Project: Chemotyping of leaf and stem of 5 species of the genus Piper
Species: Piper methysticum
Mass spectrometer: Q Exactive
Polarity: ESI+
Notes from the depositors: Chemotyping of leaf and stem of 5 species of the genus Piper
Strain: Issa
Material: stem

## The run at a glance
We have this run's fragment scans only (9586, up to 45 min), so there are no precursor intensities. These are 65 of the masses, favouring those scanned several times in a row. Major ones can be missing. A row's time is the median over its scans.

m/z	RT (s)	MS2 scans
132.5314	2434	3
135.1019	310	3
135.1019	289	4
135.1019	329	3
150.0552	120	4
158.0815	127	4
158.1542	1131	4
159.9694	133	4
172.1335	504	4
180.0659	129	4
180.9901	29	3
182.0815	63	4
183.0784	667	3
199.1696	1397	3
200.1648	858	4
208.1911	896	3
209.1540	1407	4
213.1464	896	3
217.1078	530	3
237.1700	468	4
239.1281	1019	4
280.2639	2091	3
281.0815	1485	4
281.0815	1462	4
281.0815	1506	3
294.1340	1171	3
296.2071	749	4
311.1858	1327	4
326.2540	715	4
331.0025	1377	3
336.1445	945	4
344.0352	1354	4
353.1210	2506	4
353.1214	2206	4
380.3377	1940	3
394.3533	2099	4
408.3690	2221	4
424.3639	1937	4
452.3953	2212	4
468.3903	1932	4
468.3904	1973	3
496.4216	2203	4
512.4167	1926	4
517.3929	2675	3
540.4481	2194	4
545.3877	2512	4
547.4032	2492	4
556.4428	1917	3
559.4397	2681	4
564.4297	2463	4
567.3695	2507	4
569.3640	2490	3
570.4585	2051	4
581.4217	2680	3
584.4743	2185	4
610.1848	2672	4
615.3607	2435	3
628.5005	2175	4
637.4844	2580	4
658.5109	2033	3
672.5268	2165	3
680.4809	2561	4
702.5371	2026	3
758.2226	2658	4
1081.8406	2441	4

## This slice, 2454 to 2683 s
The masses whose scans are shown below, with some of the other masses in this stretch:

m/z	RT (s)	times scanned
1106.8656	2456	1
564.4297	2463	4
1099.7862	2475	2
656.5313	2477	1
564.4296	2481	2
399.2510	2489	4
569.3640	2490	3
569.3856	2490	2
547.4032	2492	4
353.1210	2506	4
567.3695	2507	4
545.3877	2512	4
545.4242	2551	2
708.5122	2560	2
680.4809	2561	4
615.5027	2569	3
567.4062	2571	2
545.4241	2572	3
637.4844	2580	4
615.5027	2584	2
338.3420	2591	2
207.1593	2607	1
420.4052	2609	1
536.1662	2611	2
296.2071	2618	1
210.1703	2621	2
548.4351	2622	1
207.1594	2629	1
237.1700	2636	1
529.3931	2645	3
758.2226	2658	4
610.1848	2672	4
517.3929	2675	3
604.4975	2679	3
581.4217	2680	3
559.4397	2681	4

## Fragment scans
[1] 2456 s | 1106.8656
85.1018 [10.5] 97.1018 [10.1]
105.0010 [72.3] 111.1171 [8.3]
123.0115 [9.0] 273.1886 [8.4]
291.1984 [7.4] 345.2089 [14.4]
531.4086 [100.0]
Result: Tentative composition C62H124NO10S2+. This ion alone may not settle the call. Confidence 0.69.
Peaks:
273.1886: C15H29O2S+
123.0115: C3H7O3S+
111.1171: C8H15+
105.0010: C3H5O2S+
97.1018: C7H13+
85.1018: C6H13+

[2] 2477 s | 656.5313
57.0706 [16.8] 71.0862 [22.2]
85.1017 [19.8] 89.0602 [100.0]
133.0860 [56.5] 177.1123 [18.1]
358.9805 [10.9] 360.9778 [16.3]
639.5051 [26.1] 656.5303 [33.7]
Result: Tentatively CCCCCCCCCCCCCCCCOCCOCCOCCOCCOCCOCCOCCOCCOCCO or a related isomer (C34H70O10, [M+NH4]+). Confidence 0.65.
Peaks:
656.5303: C34H74NO10+ precursor
639.5051: C34H71O10+ (loss of NH3)
85.1017: C6H13+
71.0862: C5H11+
57.0706: C4H9+

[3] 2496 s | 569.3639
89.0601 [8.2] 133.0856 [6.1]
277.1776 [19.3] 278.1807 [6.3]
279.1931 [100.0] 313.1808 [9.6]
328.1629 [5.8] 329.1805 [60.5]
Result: Low-mass fragments fit 133.0856 C6H13O3+, 89.0601 C4H9O2+.

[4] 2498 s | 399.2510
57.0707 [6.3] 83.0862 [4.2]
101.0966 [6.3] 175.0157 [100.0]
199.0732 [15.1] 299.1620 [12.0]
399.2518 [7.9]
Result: Likely Tri(butoxyethyl)phosphate, CCCCOCCOP(=O)(OCCOCCCC)OCCOCCCC (C18H39O7P, [M+H]+). Confidence 0.72.
Candidates for C18H39O7P [M+H]+, with the chance of each:
Tri(butoxyethyl)phosphate, CCCCOCCOP(=O)(OCCOCCCC)OCCOCCCC 0.72
tris[2-(2-methylpropoxy)ethyl] phosphate, CC(C)COCCOP(=O)(OCCOCC(C)C)OCCOCC(C)C 0.06
tris[1-(2-methylpropoxy)ethyl] phosphate, CC(C)COC(C)OP(=O)(OC(C)OCC(C)C)OC(C)OCC(C)C 0.03
other 0.19
Peaks:
399.2518: C18H40O7P+ precursor
299.1620: C12H28O6P+ from *OP(=O)(OCCOCCCC)OCCOCCCC
199.0732: C6H16O5P+
175.0157: C6H8O4P+
101.0966: C6H13O+ from *CCOCCCC
83.0862: C6H11+
57.0707: C4H9+ from *CCCC

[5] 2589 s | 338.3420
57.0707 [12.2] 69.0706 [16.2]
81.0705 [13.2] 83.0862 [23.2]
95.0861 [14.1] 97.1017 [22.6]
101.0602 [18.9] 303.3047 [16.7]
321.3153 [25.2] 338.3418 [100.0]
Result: Ion formula C22H44NO+; adduct and structure open. Confidence 1.00.
Peaks:
338.3418: C22H44NO+ precursor
321.3153: C22H41O+ (loss of NH3)
303.3047: C22H39+ (loss of H2O + NH3)
97.1017: C7H13+
95.0861: C7H11+
83.0862: C6H11+
81.0705: C6H9+
69.0706: C5H9+
57.0707: C4H9+

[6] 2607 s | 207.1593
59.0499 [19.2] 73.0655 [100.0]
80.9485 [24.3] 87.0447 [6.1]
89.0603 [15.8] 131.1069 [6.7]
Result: C10H23O4+; most likely C10H22O4 as [M+H]+. No structure assigned. Confidence 0.96. Class: Organooxygen compounds.
Candidates for C10H22O4 [M+H]+, with the chance of each:
COCC(C)OCC(C)OCC(C)O 0.23
3-[3-(3-methoxypropoxy)propoxy]propan-1-ol, COCCCOCCCOCCCO 0.05
1-[1-(2-methoxypropoxy)propan-2-yloxy]propan-2-ol, COC(C)COCC(C)OCC(C)O 0.03
other 0.69
Peaks:
131.1069: C7H15O2+ (loss of C3H8O2)
89.0603: C4H9O2+
87.0447: C4H7O2+
73.0655: C4H9O+
59.0499: C3H7O+

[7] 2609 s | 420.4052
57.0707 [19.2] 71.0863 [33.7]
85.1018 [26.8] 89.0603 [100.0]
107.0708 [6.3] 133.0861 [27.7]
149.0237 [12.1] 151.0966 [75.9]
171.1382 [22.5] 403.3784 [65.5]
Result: C24H54NO4+; most likely C24H50O4 as [M+NH4]+. No structure assigned. Confidence 0.96.
Candidates for C24H50O4 [M+NH4]+, with the chance of each:
2-[2-(2-octadecoxyethoxy)ethoxy]ethanol, CCCCCCCCCCCCCCCCCCOCCOCCOCCO 0.46
CC(C)CCCCCCCCCCCCCCCOCCOCCOCCO (in silico) 0.06
other 0.48
Peaks:
403.3784: C24H51O4+ (loss of NH3)
171.1382: C10H19O2+
151.0966: C6H15O4+
107.0708: C4H11O3+
85.1018: C6H13+
71.0863: C5H11+
57.0707: C4H9+

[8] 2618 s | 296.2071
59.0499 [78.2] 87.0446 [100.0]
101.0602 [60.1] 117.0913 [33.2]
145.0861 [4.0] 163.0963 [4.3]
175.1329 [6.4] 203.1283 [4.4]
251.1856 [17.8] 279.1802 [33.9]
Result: C13H30NO6+; most likely C13H26O6 as [M+NH4]+. No structure assigned. Confidence 1.00.
Candidates for C13H26O6 [M+NH4]+, with the chance of each:
CC(O)COC(C)COC(C)COC(C)COC=O (in silico) 0.09
O=COCCCOCCCOCCCOCCCO (in silico) 0.03
CC(COC(C)COC(C)COC(C)CO)OC=O (in silico) 0.03
other 0.85
Peaks:
279.1802: C13H27O6+ (loss of NH3)
251.1856: C12H27O5+ (loss of CH3NO)
203.1283: C10H19O4+
175.1329: C9H19O3+
163.0963: C7H15O4+
145.0861: C7H13O3+
117.0913: C6H13O2+
101.0602: C5H9O2+
87.0446: C4H7O2+
59.0499: C3H7O+

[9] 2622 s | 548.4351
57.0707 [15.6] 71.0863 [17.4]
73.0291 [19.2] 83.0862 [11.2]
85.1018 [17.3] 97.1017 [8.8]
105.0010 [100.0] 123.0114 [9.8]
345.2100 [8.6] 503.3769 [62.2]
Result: C30H62NO5S+; most likely C30H58O5S as [M+NH4]+. No structure assigned. Confidence 0.99.
Candidates for C30H58O5S [M+NH4]+, with the chance of each:
Didodecyl 3,3'-sulphinylbispropionate, CCCCCCCCCCCCOC(=O)CC[S+]([O-])CCC(=O)OCCCCCCCCCCCC 0.45
CCCCCCCCCCCCOC(=O)CCSCCC(=O)OCCCCCCC(O)CCCCC 0.08
CCCCCCCCCCCCOC(=O)CCSCCC(OCCCCCCCCCCCC)=[O+][O-] 0.04
other 0.43
Peaks:
503.3769: C28H55O5S+ (loss of C2H7N)
123.0114: C3H7O3S+
105.0010: C3H5O2S+
97.1017: C7H13+
85.1018: C6H13+
83.0862: C6H11+
73.0291: C3H5O2+
71.0863: C5H11+
57.0707: C4H9+

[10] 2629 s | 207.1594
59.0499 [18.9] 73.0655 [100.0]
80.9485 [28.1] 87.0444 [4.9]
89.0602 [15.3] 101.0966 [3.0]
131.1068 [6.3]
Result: C10H23O4+; most likely C10H22O4 as [M+H]+. No structure assigned. Confidence 0.96.
Candidates for C10H22O4 [M+H]+, with the chance of each:
COCC(C)OCC(C)OCC(C)O 0.23
3-[3-(3-methoxypropoxy)propoxy]propan-1-ol, COCCCOCCCOCCCO 0.05
1-[1-(2-methoxypropoxy)propan-2-yloxy]propan-2-ol, COC(C)COCC(C)OCC(C)O 0.03
other 0.69
Peaks:
131.1068: C7H15O2+ (loss of C3H8O2)
89.0602: C4H9O2+
87.0444: C4H7O2+
73.0655: C4H9O+
59.0499: C3H7O+

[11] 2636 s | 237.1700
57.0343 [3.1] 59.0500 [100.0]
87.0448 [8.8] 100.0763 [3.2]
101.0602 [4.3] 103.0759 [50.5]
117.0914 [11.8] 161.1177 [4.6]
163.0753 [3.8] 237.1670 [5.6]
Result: C11H25O5+; most likely C11H24O5 as [M+H]+. No structure assigned. Confidence 0.97. Class: Organooxygen compounds.
Peaks:
161.1177: C8H17O3+ (loss of C3H8O2)
117.0914: C6H13O2+
103.0759: C5H11O2+
101.0602: C5H9O2+
87.0448: C4H7O2+
59.0500: C3H7O+

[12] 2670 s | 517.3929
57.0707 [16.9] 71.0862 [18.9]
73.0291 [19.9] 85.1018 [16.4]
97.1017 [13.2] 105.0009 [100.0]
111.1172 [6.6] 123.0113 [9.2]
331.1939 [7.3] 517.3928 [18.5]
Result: C29H57O5S+; most likely C29H56O5S as [M+H]+. No structure assigned. Confidence 0.96.
Peaks:
517.3928: C29H57O5S+ precursor
331.1939: C17H31O4S+
123.0113: C3H7O3S+
111.1172: C8H15+
105.0009: C3H5O2S+
97.1017: C7H13+
85.1018: C6H13+
73.0291: C3H5O2+
71.0862: C5H11+
57.0707: C4H9+

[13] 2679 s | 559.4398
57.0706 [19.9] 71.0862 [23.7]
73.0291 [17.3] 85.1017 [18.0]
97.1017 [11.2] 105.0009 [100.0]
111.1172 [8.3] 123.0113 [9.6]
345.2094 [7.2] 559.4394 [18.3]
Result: C32H63O5S+; most likely C32H62O5S as [M+H]+. No structure assigned. Confidence 0.93.
Peaks:
559.4394: C32H63O5S+ precursor
345.2094: C18H33O4S+
123.0113: C3H7O3S+
111.1172: C8H15+
105.0009: C3H5O2S+
97.1017: C7H13+
85.1017: C6H13+
73.0291: C3H5O2+
71.0862: C5H11+
57.0706: C4H9+

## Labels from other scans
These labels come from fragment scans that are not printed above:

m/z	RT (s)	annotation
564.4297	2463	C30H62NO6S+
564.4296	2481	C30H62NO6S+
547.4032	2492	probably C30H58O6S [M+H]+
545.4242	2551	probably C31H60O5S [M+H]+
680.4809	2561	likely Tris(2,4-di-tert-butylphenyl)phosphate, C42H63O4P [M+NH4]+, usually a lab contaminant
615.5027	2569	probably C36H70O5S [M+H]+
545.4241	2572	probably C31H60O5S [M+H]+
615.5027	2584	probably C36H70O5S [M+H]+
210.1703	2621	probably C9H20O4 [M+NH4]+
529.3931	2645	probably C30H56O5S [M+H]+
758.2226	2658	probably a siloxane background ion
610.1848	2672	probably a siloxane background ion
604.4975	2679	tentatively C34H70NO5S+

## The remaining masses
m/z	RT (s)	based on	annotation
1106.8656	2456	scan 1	tentatively C62H124NO10S2+
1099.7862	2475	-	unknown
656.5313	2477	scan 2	tentatively CCCCCCCCCCCCCCCCOCCOCCOCCOCCOCCOCCOCCOCCOCCO or an isomer, C34H70O10 [M+NH4]+, usually a lab contaminant
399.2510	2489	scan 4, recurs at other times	likely Tri(butoxyethyl)phosphate, C18H39O7P [M+H]+, usually a lab contaminant (perhaps background, or a peak's tail)
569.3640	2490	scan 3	unknown
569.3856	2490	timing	probably [M+Na]+ of the molecule that gives 547.4032 (C30H58O6S)
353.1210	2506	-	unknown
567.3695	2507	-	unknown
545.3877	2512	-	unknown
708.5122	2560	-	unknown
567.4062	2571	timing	probably [M+Na]+ of the molecule that gives 545.4241 (C31H60O5S)
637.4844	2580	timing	probably [M+Na]+ of the molecule that gives 615.5027 (C36H70O5S)
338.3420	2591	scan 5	C22H44NO+
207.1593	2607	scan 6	probably C10H22O4 [M+H]+
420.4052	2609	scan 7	probably C24H50O4 [M+NH4]+, in a PEG-type series, so probably a contaminant
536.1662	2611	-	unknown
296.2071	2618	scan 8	probably C13H26O6 [M+NH4]+
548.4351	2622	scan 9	probably C30H58O5S [M+NH4]+
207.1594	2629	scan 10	probably C10H22O4 [M+H]+
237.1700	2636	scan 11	probably C11H24O5 [M+H]+
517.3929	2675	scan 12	probably C29H56O5S [M+H]+
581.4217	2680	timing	probably [M+Na]+ of the molecule that gives 559.4397 (C32H62O5S)
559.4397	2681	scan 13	probably C32H62O5S [M+H]+

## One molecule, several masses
- At 2492 s, 2 masses probably come from one molecule, C30H58O6S: 547.4032 [M+H]+ and 569.3856 [M+Na]+.
- At 2572 s, 2 masses probably come from one molecule, C31H60O5S: 545.4241 [M+H]+ and 567.4062 [M+Na]+.
- At 2584 s, 2 masses probably come from one molecule, C36H70O5S: 615.5027 [M+H]+ and 637.4844 [M+Na]+.
- At 2681 s, 2 masses probably come from one molecule, C32H62O5S: 559.4397 [M+H]+ and 581.4217 [M+Na]+.